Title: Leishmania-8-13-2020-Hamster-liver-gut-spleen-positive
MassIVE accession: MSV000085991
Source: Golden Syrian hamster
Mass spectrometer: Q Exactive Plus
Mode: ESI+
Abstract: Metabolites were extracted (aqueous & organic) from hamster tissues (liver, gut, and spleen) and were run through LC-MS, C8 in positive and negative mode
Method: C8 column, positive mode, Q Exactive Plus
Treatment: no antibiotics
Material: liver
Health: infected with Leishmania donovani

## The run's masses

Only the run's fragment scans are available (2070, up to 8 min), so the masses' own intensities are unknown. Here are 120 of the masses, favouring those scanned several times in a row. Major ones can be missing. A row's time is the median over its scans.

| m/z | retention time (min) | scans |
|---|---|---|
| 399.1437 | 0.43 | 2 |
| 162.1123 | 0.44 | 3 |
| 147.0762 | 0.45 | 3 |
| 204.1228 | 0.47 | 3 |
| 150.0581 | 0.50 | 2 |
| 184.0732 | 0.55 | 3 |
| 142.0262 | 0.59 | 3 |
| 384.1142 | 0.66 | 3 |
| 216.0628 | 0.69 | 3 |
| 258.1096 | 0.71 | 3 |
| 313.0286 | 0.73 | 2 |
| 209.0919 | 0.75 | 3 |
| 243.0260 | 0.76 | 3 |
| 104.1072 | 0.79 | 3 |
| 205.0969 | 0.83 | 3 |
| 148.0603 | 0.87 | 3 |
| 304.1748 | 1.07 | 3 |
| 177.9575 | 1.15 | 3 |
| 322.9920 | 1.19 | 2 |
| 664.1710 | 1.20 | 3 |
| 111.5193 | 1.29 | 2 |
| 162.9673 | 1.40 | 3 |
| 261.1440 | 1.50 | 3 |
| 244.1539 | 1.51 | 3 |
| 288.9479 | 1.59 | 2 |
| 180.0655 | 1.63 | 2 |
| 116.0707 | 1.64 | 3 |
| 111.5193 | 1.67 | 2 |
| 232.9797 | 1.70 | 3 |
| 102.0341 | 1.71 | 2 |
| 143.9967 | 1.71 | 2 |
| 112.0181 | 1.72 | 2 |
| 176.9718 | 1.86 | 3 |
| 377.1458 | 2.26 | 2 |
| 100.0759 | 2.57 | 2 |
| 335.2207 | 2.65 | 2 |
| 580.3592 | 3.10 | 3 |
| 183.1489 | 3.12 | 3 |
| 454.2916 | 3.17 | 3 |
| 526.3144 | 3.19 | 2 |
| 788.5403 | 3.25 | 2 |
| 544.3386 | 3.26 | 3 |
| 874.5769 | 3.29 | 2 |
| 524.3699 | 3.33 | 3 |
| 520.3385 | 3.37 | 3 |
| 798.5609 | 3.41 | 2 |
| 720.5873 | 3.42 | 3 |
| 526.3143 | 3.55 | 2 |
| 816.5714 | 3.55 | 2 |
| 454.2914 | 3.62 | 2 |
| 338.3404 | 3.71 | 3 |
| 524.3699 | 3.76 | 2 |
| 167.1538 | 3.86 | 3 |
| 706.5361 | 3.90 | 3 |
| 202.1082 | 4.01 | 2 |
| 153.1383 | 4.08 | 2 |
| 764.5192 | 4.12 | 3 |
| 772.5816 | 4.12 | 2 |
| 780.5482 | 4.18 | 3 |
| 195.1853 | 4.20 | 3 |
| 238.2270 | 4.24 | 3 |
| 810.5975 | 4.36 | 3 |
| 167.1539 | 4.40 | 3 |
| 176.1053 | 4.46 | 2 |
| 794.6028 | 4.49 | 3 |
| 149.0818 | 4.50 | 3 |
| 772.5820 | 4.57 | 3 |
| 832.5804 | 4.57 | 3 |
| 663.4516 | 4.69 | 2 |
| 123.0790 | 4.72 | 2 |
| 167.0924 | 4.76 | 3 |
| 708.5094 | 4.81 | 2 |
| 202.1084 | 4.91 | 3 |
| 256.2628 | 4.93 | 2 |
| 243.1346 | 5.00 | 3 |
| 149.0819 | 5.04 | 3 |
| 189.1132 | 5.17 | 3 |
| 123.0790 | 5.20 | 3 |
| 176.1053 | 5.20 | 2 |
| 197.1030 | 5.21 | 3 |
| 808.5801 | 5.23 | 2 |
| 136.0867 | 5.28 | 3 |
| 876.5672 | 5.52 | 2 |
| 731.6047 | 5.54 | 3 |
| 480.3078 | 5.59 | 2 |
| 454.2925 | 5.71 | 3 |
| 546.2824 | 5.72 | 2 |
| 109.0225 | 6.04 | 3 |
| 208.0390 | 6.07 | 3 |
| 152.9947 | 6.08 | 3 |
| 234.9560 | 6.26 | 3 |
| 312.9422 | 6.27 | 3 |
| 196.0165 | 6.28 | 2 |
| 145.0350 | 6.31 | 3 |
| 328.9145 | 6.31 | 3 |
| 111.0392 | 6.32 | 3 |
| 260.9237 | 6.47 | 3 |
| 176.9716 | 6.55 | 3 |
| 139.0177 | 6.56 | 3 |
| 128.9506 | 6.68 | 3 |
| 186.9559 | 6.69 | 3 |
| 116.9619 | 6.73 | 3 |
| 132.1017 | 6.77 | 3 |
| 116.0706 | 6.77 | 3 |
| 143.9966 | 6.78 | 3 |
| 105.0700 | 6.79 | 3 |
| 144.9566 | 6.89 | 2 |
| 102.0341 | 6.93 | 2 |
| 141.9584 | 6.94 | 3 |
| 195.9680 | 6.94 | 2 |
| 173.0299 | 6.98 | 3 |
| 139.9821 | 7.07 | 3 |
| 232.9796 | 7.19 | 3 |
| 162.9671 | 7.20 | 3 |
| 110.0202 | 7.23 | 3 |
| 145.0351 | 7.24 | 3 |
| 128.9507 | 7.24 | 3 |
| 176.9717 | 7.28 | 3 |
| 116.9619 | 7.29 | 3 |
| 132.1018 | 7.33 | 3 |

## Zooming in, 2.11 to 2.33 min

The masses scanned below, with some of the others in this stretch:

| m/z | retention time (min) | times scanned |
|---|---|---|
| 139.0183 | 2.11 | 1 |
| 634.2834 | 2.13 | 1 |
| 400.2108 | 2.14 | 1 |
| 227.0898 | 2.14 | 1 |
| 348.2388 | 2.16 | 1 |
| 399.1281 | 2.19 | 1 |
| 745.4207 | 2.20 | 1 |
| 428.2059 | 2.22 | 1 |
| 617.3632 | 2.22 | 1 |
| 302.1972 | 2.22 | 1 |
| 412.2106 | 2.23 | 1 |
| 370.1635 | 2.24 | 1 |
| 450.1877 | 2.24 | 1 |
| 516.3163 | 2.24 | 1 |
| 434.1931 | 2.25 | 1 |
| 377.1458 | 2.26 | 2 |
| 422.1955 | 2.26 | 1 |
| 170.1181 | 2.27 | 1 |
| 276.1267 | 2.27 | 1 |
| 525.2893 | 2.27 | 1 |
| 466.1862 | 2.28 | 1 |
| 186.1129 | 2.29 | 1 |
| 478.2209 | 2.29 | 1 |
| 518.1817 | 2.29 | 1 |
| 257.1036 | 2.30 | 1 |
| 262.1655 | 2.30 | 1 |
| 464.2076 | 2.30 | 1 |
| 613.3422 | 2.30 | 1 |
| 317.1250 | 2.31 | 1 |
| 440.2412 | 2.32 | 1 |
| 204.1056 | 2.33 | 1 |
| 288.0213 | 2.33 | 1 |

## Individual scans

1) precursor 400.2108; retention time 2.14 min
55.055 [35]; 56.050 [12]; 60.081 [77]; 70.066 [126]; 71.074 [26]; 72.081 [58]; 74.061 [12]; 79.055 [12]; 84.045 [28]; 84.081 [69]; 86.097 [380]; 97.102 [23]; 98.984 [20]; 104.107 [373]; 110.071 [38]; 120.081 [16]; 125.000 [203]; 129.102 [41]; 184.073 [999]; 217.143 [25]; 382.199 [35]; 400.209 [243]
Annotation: Tentatively the lipid LPC 8:0;O (C16H34NO8P, [M+H]+). (p = 0.84).
Fragment ions: 60.081 C3H10N+ | 70.066 C4H8N+ | 72.081 C4H10N+ | 84.081 C5H10N+ | 86.097 C5H12N+ | 104.107 C5H14NO+ | 125.000 C2H6O4P+ | 184.073 C5H15NO4P+ | 400.209 precursor

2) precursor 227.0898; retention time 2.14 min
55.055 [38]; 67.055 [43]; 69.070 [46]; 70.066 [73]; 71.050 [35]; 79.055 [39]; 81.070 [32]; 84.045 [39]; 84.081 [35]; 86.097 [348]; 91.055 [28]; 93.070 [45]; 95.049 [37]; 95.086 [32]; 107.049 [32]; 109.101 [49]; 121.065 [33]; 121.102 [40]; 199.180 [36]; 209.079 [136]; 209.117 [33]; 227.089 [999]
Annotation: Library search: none. No confident formula. Precursor loses C5H8O4 to 95.049. Small ions: 109.101 C8H13+, 95.086 C7H11+, 93.070 C7H9+, 91.055 C7H7+, 84.081 C5H10N+, 84.045 C4H6NO+, 81.070 C6H9+, 71.050 C4H7O+, 70.066 C4H8N+, 69.070 C5H9+, 67.055 C5H7+, 55.055 C4H7+. Possible markers: 70.066 (proline immonium).

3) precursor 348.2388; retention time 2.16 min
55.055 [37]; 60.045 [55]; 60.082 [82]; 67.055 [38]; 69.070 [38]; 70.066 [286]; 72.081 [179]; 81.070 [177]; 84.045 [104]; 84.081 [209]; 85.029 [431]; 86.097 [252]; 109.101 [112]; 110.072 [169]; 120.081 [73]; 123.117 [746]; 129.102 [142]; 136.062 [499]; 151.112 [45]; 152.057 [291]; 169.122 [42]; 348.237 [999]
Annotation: Fragments are those of a acylcarnitine. Mass fits CAR 10:0;O2, C17H33NO6, as [M+H]+.
Fragment ions: 55.055 C4H7+ | 60.045 C2H6NO+ | 60.082 C3H10N+ | 67.055 C5H7+ | 69.070 C5H9+ | 70.066 C4H8N+ | 72.081 C4H10N+ | 81.070 C6H9+ | 84.045 C4H6NO+ | 84.081 C5H10N+ | 85.029 C4H5O2+ | 86.097 C5H12N+ | 109.101 C8H13+ | 120.081 C8H10N+ | 123.117 C9H15+ | 136.062 C4H10NO4+ | 151.112 C10H15O+ | 152.057 C4H10NO5+ | 169.122 C10H17O2+ | 348.237 precursor

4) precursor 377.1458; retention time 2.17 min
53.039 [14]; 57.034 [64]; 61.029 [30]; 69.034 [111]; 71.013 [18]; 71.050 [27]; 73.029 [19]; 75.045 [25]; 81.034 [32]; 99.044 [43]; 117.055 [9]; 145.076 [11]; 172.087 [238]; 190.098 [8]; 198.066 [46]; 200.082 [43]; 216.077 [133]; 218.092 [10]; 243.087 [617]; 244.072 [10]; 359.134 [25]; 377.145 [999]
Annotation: Level 2: Riboflavin | C17H20N4O6 | [M+H]+ | Cc1cc2nc3c(=O)[nH]c(=O)nc-3n(CC(O)C(O)C(O)CO)c2cc1C.
Fragment ions: 53.039 C4H5+ | 57.034 C3H5O+ | 61.029 C2H5O2+ | 69.034 C4H5O+ | 71.013 C3H3O2+ | 71.050 C4H7O+ | 73.029 C3H5O2+ | 75.045 C3H7O2+ | 81.034 C5H5O+ | 99.044 C5H7O2+ | 117.055 C5H9O3+ | 172.087 C10H10N3+ | 190.098 C10H12N3O+ | 198.066 C11H8N3O+ | 200.082 C11H10N3O+ | 216.077 C11H10N3O2+ | 244.072 C12H10N3O3+ | 359.134 C17H19N4O5+ loss of H2O | 377.145 precursor

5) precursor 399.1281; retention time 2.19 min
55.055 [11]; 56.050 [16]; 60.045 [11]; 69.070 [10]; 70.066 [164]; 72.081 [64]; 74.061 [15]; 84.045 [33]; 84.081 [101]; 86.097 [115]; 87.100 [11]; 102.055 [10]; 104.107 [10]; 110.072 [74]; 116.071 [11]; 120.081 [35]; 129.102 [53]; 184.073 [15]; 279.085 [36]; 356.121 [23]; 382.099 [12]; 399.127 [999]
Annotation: Elutes with scan 4, and together they fit one molecule, C17H20N4O6, as [M+H]+ there and [M+Na]+ here. [M+Na]+ of C17H20N4O6, probably Riboflavin, Cc1cc2nc3c(=O)[nH]c(=O)nc-3n(CC(O)C(O)C(O)CO)c2cc1C. A better scan would help confirm this. (p = 0.73).
Fragment ions: 55.055 C4H7+ | 56.050 C3H6N+ | 60.045 C2H6NO+ | 69.070 C5H9+ | 70.066 C4H8N+ | 72.081 C4H10N+ | 74.061 C3H8NO+ | 84.045 C4H6NO+ | 84.081 C5H10N+ | 86.097 C5H12N+ | 102.055 C4H8NO2+ | 104.107 C5H14NO+ | 110.072 C5H8N3+ | 116.071 C5H10NO2+ | 120.081 C8H10N+ | 129.102 C6H13N2O+ | 356.121 C16H19N3NaO5+ loss of HNCO | 399.127 precursor
Structure candidates for C17H20N4O6 [M+Na]+, most likely first: Riboflavin, Cc1cc2nc3c(=O)[nH]c(=O)nc-3n(CC(O)C(O)C(O)CO)c2cc1C: 73% | other: 27%

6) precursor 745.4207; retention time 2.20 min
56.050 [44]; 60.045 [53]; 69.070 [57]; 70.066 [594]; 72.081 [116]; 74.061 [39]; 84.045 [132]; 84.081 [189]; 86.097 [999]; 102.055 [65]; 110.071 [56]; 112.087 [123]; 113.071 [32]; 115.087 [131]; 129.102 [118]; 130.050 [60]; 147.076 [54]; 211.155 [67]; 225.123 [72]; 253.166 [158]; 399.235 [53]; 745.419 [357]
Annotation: Tentative composition C31H57N10O11+. (p = 0.57).
Fragment ions: 56.050 C3H6N+ | 60.045 C2H6NO+ | 69.070 C5H9+ | 70.066 C4H8N+ | 72.081 C4H10N+ | 84.045 C4H6NO+ | 84.081 C5H10N+ | 86.097 C5H12N+ | 102.055 C4H8NO2+ | 110.071 C5H8N3+ | 112.087 C5H10N3+ | 115.087 C5H11N2O+ | 129.102 C6H13N2O+ | 130.050 C5H8NO3+ | 147.076 C5H11N2O3+ | 211.155 C10H19N4O+ | 745.419 precursor

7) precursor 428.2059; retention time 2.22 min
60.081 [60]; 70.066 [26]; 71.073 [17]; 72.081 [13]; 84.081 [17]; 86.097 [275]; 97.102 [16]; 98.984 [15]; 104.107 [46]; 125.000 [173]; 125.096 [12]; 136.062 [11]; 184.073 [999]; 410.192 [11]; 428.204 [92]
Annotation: Probably LPC 9:1;O2, C17H34NO9P, as [M+H]+. (p = 0.77).
Fragment ions: 60.081 C3H10N+ | 86.097 C5H12N+ | 104.107 C5H14NO+ | 125.000 C2H6O4P+ | 184.073 C5H15NO4P+ | 428.204 precursor

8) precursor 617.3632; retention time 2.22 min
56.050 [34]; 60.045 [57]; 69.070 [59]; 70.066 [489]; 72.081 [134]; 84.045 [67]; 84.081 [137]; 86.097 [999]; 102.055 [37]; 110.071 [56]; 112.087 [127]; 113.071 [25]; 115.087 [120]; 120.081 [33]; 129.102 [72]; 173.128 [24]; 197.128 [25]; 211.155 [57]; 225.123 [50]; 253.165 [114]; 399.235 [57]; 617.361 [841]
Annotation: Likely formula C26H48N8O9 ([M+H]+, ion C26H49N8O9+). (p = 0.76).
Fragment ions: 60.045 C2H6NO+ | 69.070 C5H9+ | 70.066 C4H8N+ | 72.081 C4H10N+ | 84.045 C4H6NO+ | 84.081 C5H10N+ | 86.097 C5H12N+ | 110.071 C5H8N3+ | 112.087 C5H10N3+ | 115.087 C5H11N2O+ | 129.102 C6H13N2O+ | 211.155 C10H19N4O+ | 617.361 precursor

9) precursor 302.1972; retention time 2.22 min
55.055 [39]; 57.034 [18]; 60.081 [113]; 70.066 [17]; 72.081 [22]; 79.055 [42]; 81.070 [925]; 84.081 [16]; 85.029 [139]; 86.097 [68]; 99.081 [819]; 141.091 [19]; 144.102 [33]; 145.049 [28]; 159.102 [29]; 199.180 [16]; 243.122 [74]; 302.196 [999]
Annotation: Likely formula C15H27NO5 ([M+H]+, ion C15H28NO5+). (p = 0.75).
Fragment ions: 55.055 C4H7+ | 60.081 C3H10N+ | 79.055 C6H7+ | 81.070 C6H9+ | 85.029 C4H5O2+ | 86.097 C5H12N+ | 99.081 C6H11O+ | 243.122 C12H19O5+ loss of C3H9N | 302.196 precursor
Structure candidates for C15H27NO5 [M+H]+, most likely first: CC1CCCC(CC(=O)OC(CC(=O)[O-])C[N+](C)(C)C)O1 (in silico): 12% | other: 88%

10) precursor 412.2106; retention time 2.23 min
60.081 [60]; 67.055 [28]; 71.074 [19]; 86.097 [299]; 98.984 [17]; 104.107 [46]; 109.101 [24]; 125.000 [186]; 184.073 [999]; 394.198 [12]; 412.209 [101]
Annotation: Tentatively the lipid LPC 9:1;O (C17H34NO8P, [M+H]+). (p = 0.74).
Fragment ions: 60.081 C3H10N+ | 86.097 C5H12N+ | 104.107 C5H14NO+ | 125.000 C2H6O4P+ | 184.073 C5H15NO4P+ | 412.209 precursor

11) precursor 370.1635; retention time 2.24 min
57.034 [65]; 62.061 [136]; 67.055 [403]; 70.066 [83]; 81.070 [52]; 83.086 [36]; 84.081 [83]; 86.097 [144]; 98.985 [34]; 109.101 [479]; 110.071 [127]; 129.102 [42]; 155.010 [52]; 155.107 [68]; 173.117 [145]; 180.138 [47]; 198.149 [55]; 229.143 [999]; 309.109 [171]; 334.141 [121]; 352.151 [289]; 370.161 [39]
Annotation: Tentatively the lipid LPE 9:1;O (C14H28NO8P, [M+H]+). (p = 0.94).
Fragment ions: 57.034 C3H5O+ | 62.061 C2H8NO+ | 67.055 C5H7+ | 70.066 C4H8N+ | 81.070 C6H9+ | 84.081 C5H10N+ | 86.097 C5H12N+ | 109.101 C8H13+ | 155.010 C3H8O5P+ | 155.107 C9H15O2+ | 173.117 C9H17O3+ | 180.138 C11H18NO+ | 198.149 C11H20NO2+ | 229.143 C12H21O4+ | 309.109 C12H22O7P+ loss of C2H7NO | 334.141 C14H25NO6P+ loss of 2 H2O | 352.151 C14H27NO7P+ loss of H2O | 370.161 precursor

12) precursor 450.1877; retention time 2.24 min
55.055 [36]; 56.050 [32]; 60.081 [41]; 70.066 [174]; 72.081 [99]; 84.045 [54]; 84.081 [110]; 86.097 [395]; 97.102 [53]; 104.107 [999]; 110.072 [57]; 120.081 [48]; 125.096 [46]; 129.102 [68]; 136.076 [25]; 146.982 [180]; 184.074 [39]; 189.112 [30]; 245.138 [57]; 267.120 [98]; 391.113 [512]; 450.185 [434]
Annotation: Appears at about the same time as scan 7, and the two masses fit one molecule, C17H34NO9P, as [M+H]+ there and [M+Na]+ here. Tentatively the lipid LPC 9:1;O2 (C17H34NO9P, [M+Na]+). (p = 0.51).
Fragment ions: 60.081 C3H10N+ | 70.066 C4H8N+ | 72.081 C4H10N+ | 84.045 C4H6NO+ | 84.081 C5H10N+ | 86.097 C5H12N+ | 97.102 C7H13+ | 104.107 C5H14NO+ | 120.081 C8H10N+ | 125.096 C8H13O+ | 146.982 C2H5NaO4P+ | 245.138 C12H21O5+ | 267.120 C12H20NaO5+ | 391.113 C14H25NaO9P+ loss of C3H9N | 450.185 precursor

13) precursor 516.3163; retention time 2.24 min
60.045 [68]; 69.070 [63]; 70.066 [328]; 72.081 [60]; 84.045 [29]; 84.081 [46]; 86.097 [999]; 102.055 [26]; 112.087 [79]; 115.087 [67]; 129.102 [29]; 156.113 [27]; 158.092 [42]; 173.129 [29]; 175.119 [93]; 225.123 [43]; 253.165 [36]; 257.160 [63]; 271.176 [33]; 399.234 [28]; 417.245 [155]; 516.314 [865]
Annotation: Likely formula C22H41N7O7 ([M+H]+, ion C22H42N7O7+). (p = 0.85).
Fragment ions: 60.045 C2H6NO+ | 69.070 C5H9+ | 70.066 C4H8N+ | 72.081 C4H10N+ | 84.081 C5H10N+ | 86.097 C5H12N+ | 112.087 C5H10N3+ | 115.087 C5H11N2O+ | 158.092 C6H12N3O2+ | 175.119 C6H15N4O2+ | 225.123 C11H17N2O3+ | 417.245 C17H33N6O6+ loss of C5H9NO | 516.314 precursor

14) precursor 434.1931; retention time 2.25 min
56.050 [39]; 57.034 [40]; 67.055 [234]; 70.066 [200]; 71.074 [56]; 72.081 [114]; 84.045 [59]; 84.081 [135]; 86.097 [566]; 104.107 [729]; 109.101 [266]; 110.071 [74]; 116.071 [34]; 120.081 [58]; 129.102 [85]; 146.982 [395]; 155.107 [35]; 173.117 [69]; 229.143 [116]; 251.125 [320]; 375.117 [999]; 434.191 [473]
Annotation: Appears at about the same time as scan 10, and together they fit one molecule, C17H34NO8P, as [M+H]+ there and [M+Na]+ here. Tentatively the lipid LPC 9:1;O (C17H34NO8P, [M+Na]+). (p = 0.50).
Fragment ions: 67.055 C5H7+ | 70.066 C4H8N+ | 72.081 C4H10N+ | 84.045 C4H6NO+ | 84.081 C5H10N+ | 86.097 C5H12N+ | 104.107 C5H14NO+ | 109.101 C8H13+ | 120.081 C8H10N+ | 146.982 C2H5NaO4P+ | 173.117 C9H17O3+ | 229.143 C12H21O4+ | 251.125 C12H20NaO4+ | 375.117 C14H25NaO8P+ loss of C3H9N | 434.191 precursor

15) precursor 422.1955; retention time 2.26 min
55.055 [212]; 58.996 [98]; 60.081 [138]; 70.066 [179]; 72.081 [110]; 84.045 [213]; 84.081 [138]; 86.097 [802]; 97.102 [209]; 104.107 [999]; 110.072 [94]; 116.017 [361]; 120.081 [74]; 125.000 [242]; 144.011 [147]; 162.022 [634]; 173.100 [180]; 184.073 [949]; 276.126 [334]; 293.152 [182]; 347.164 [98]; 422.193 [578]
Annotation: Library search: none. Candidate ion formulas, none certain: C17H32N3O7S+ 0.20. Small ions: 120.081 C8H10N+, 104.107 C5H14NO+, 97.102 C7H13+, 86.097 C5H12N+, 84.081 C5H10N+, 84.045 C4H6NO+, 72.081 C4H10N+, 70.066 C4H8N+, 60.081 C3H10N+, 55.055 C4H7+. Possible markers: 104.107 (choline), 84.045 (glutamate or glutamine fragment), 70.066 (proline immonium).

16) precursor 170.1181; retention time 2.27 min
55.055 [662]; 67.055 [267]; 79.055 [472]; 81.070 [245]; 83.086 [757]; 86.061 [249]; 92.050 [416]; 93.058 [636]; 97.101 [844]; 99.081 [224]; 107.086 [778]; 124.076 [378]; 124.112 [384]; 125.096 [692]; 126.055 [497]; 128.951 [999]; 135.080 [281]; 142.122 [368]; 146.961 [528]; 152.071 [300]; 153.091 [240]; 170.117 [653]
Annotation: The ion is C9H16NO2+. (p = 0.99).
Fragment ions: 55.055 C4H7+ | 67.055 C5H7+ | 79.055 C6H7+ loss of C3H9NO2 | 81.070 C6H9+ loss of C3H7NO2 | 83.086 C6H11+ loss of C3H5NO2 | 86.061 C4H8NO+ loss of C5H8O | 92.050 C6H6N+ | 93.058 C6H7N+• | 97.101 C7H13+ loss of C2H3NO2 | 99.081 C6H11O+ loss of C3H5NO | 107.086 C8H11+ loss of CH5NO2 | 124.076 C7H10NO+ loss of C2H6O | 124.112 C8H14N+ loss of CH2O2 | 125.096 C8H13O+ loss of CH3NO | 126.055 C6H8NO2+ loss of C3H8 | 135.080 C9H11O+ loss of H2O + NH3 | 142.122 C8H16NO+ loss of CO | 153.091 C9H13O2+ loss of NH3 | 170.117 precursor

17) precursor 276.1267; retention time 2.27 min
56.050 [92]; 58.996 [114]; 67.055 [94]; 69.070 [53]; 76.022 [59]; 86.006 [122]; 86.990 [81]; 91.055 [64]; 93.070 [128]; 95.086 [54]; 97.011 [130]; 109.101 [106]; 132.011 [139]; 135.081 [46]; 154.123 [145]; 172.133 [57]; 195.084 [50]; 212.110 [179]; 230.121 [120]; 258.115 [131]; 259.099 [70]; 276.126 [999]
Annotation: [M+H]+ of C12H21NO4S; best candidate, uncertain: 2-(7-carboxyheptyl)-1,3-thiazolidine-4-carboxylic acid, O=C(O)CCCCCCCC1NC(C(=O)O)CS1. (p = 0.68). Class: Carboxylic acids and derivatives.
Fragment ions: 56.050 C3H6N+ | 58.996 C2H3S+ | 67.055 C5H7+ | 69.070 C5H9+ | 76.022 C2H6NS+ | 86.006 C3H4NS+ | 86.990 C3H3OS+ | 91.055 C7H7+ | 93.070 C7H9+ | 95.086 C7H11+ | 97.011 C5H5S+ | 109.101 C8H13+ | 132.011 C4H6NO2S+ | 135.081 C9H11O+ | 154.123 C9H16NO+ | 172.133 C9H18NO2+ | 195.084 C11H15OS+ | 212.110 C11H18NOS+ loss of CH2O2 + H2O | 230.121 C11H20NO2S+ loss of CH2O2 | 258.115 C12H20NO3S+ loss of H2O | 259.099 C12H19O4S+ loss of NH3 | 276.126 precursor
Structure candidates for C12H21NO4S [M+H]+, most likely first: 2-(7-carboxyheptyl)-1,3-thiazolidine-4-carboxylic acid, O=C(O)CCCCCCCC1NC(C(=O)O)CS1: 68% | other: 32%

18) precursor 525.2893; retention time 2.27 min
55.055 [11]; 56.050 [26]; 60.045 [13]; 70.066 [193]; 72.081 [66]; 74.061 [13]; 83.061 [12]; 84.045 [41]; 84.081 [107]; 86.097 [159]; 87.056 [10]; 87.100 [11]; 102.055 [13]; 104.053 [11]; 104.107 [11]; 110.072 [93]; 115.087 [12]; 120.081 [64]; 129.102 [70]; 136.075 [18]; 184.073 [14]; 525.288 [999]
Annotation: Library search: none. No confident formula. Small ions: 120.081 C8H10N+, 115.087 C5H11N2O+, 110.072 C5H8N3+, 104.107 C5H14NO+, 102.055 C4H8NO2+, 87.056 C3H7N2O+, 86.097 C5H12N+, 84.081 C5H10N+, 84.045 C4H6NO+, 83.061 C4H7N2+, 74.061 C3H8NO+, 72.081 C4H10N+, 70.066 C4H8N+, 60.045 C2H6NO+, 56.050 C3H6N+, 55.055 C4H7+. Possible markers: 120.081 (phenylalanine immonium), 110.072 (histidine immonium), 84.081 (lysine or pipecolate immonium).

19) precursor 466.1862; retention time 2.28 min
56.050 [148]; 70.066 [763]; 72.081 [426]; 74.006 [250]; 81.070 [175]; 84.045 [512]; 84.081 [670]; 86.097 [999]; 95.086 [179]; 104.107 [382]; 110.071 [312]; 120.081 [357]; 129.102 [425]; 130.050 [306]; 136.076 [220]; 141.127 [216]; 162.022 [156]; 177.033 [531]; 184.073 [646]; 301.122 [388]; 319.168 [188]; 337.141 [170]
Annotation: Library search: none. No confident formula. Small ions: 130.050 C5H8NO3+, 120.081 C8H10N+, 110.071 C5H8N3+, 104.107 C5H14NO+, 95.086 C7H11+, 86.097 C5H12N+, 84.081 C5H10N+, 84.045 C4H6NO+, 81.070 C6H9+, 72.081 C4H10N+, 70.066 C4H8N+, 56.050 C3H6N+. Possible markers: 120.081 (phenylalanine immonium), 110.071 (histidine immonium), 104.107 (choline).

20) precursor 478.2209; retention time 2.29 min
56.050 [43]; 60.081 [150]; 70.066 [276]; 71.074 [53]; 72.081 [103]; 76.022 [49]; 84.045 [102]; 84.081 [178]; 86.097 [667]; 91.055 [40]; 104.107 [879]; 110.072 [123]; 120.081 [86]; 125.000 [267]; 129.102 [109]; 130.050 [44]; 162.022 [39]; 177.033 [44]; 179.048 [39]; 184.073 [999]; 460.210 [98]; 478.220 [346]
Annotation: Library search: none. No confident formula. Small ions: 120.081 C8H10N+, 104.107 C5H14NO+, 86.097 C5H12N+, 84.081 C5H10N+, 84.045 C4H6NO+, 72.081 C4H10N+, 70.066 C4H8N+, 60.081 C3H10N+. Possible markers: 104.107 (choline), 84.081 (lysine or pipecolate immonium), 70.066 (proline immonium).

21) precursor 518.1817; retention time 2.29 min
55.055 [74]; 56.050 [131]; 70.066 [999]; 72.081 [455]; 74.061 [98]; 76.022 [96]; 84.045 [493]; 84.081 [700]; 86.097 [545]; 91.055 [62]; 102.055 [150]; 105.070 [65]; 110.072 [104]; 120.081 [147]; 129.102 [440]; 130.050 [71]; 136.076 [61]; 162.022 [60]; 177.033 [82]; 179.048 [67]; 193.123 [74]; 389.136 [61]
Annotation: Tentative composition C21H32N3O10S+. A better scan would help confirm this. (p = 0.74).
Fragment ions: 55.055 C4H7+ | 56.050 C3H6N+ | 70.066 C4H8N+ | 72.081 C4H10N+ | 74.061 C3H8NO+ | 76.022 C2H6NS+ | 84.045 C4H6NO+ | 84.081 C5H10N+ | 86.097 C5H12N+ | 91.055 C7H7+ | 102.055 C4H8NO2+ | 105.070 C8H9+ | 110.072 C5H8N3+ | 120.081 C8H10N+ | 129.102 C6H13N2O+ | 130.050 C5H8NO3+ | 136.076 C8H10NO+ | 177.033 C5H9N2O3S+ | 193.123 C12H17O2+ | 389.136 C19H21N2O7+

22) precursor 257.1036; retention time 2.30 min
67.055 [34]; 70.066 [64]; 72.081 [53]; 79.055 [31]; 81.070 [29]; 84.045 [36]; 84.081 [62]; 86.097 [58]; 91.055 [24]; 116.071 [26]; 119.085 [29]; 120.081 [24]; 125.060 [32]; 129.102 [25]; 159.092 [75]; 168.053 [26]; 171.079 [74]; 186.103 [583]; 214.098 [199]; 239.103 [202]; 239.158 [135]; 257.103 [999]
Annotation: The ion is C13H13N4O2+. Possibly formed in the source. (p = 0.97).
Fragment ions: 67.055 C5H7+ | 70.066 C4H8N+ | 79.055 C6H7+ | 81.070 C6H9+ | 84.045 C4H6NO+ | 91.055 C7H7+ | 119.085 C9H11+ | 120.081 C8H10N+ | 125.060 C7H9O2+ | 159.092 C10H11N2+ loss of C3H2N2O2 | 171.079 C10H9N3+• | 186.103 C11H12N3+ loss of C2HNO2 | 214.098 C12H12N3O+ loss of HNCO | 257.103 precursor

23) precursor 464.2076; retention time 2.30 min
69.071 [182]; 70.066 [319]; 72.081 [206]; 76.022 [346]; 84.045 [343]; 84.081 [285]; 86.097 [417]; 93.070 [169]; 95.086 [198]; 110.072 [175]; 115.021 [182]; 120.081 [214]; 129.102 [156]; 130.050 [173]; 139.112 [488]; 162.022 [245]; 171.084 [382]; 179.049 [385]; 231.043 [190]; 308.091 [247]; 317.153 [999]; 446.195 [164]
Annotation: Likely formula C19H33N3O8S ([M+H]+, ion C19H34N3O8S+). A better scan would help confirm this. (p = 0.73).
Fragment ions: 69.071 C5H9+ | 70.066 C4H8N+ | 72.081 C4H10N+ | 76.022 C2H6NS+ | 84.045 C4H6NO+ | 84.081 C5H10N+ | 86.097 C5H12N+ | 93.070 C7H9+ | 95.086 C7H11+ | 110.072 C5H8N3+ | 115.021 C5H7OS+ | 120.081 C8H10N+ | 129.102 C6H13N2O+ | 130.050 C5H8NO3+ | 139.112 C9H15O+ | 162.022 C5H8NO3S+ | 171.084 C9H15OS+ | 179.049 C5H11N2O3S+ | 308.091 C10H18N3O6S+ | 317.153 C14H25N2O4S+ | 446.195 C19H32N3O7S+ loss of H2O
Structure candidates for C19H33N3O8S [M+H]+, most likely first: GSHNA, CCCCCC1OC(O)CC1SCC(NC(=O)CCC(N)C(=O)O)C(=O)NCC(=O)O: 26% | 4-hydroxynonenal glutathione, CCCCCC(O)C(CC=O)SCC(NC(=O)CCC(N)C(=O)O)C(=O)NCC(=O)O: 21% | other: 53%

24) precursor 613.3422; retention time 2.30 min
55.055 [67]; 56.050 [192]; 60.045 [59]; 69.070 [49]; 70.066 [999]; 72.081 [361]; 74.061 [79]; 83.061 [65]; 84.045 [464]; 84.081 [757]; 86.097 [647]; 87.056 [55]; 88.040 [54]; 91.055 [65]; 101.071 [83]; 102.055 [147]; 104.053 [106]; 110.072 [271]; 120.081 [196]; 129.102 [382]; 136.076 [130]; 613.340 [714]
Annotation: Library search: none. No confident formula. Small ions: 120.081 C8H10N+, 110.072 C5H8N3+, 102.055 C4H8NO2+, 101.071 C4H9N2O+, 91.055 C7H7+, 88.040 C3H6NO2+, 87.056 C3H7N2O+, 86.097 C5H12N+, 84.081 C5H10N+, 84.045 C4H6NO+, 83.061 C4H7N2+, 74.061 C3H8NO+, 72.081 C4H10N+, 70.066 C4H8N+, 60.045 C2H6NO+, 56.050 C3H6N+, 55.055 C4H7+. Possible markers: 120.081 (phenylalanine immonium), 110.072 (histidine immonium), 86.097 (leucine or isoleucine immonium).

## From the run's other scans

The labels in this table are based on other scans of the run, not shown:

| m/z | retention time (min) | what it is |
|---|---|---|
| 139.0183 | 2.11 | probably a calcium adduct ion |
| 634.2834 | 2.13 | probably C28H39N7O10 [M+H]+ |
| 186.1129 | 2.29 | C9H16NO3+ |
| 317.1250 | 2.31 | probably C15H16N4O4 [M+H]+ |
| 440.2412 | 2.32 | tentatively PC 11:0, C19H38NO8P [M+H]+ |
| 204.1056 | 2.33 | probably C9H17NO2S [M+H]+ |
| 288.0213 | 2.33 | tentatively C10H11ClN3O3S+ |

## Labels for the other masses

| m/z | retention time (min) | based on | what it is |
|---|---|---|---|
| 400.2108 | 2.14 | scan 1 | tentatively LPC 8:0;O, C16H34NO8P [M+H]+ |
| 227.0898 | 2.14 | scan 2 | no label |
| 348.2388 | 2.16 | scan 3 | CAR 10:0;O2, C17H33NO6 [M+H]+ |
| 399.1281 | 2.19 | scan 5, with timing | probably [M+Na]+ of the molecule that gives 377.1458 (putatively Riboflavin) |
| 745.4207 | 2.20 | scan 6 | tentatively C31H57N10O11+ |
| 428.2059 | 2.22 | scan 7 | likely LPC 9:1;O2, C17H34NO9P [M+H]+ |
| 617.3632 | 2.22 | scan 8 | probably C26H48N8O9 [M+H]+ |
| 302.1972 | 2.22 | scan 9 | probably C15H27NO5 [M+H]+ |
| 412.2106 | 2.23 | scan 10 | tentatively LPC 9:1;O, C17H34NO8P [M+H]+ |
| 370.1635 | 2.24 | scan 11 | tentatively LPE 9:1;O, C14H28NO8P [M+H]+ |
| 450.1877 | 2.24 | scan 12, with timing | probably [M+Na]+ of the molecule that gives 428.2059 (likely LPC 9:1;O2) |
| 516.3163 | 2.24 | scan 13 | probably C22H41N7O7 [M+H]+ |
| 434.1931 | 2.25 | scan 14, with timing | probably [M+Na]+ of the molecule that gives 412.2106 (tentatively LPC 9:1;O) |
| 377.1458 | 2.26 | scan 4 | putatively Riboflavin, C17H20N4O6 [M+H]+ |
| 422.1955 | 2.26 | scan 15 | no label |
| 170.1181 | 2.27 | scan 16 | C9H16NO2+ |
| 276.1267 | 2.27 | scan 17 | tentatively 2-(7-carboxyheptyl)-1,3-thiazolidine-4-carboxylic acid, C12H21NO4S [M+H]+ |
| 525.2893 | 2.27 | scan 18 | no label |
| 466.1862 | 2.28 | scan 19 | no label |
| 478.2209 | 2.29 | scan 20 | no label |
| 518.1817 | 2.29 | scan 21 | tentatively C21H32N3O10S+ |
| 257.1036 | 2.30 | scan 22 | probably C13H13N4O2+ |
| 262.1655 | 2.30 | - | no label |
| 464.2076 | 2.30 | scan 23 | probably C19H33N3O8S [M+H]+ |
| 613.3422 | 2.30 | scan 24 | no label |

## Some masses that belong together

- At 2.22 min, 2 masses probably come from one molecule, likely LPC 9:1;O2 (C17H34NO9P): 428.2059 [M+H]+ and 450.1877 [M+Na]+.
- At 2.23 min, 2 masses probably come from one molecule, tentatively LPC 9:1;O (C17H34NO8P): 412.2106 [M+H]+ and 434.1931 [M+Na]+.
- At 2.26 min, 2 masses probably come from one molecule, putatively Riboflavin (C17H20N4O6): 377.1458 [M+H]+ and 399.1281 [M+Na]+.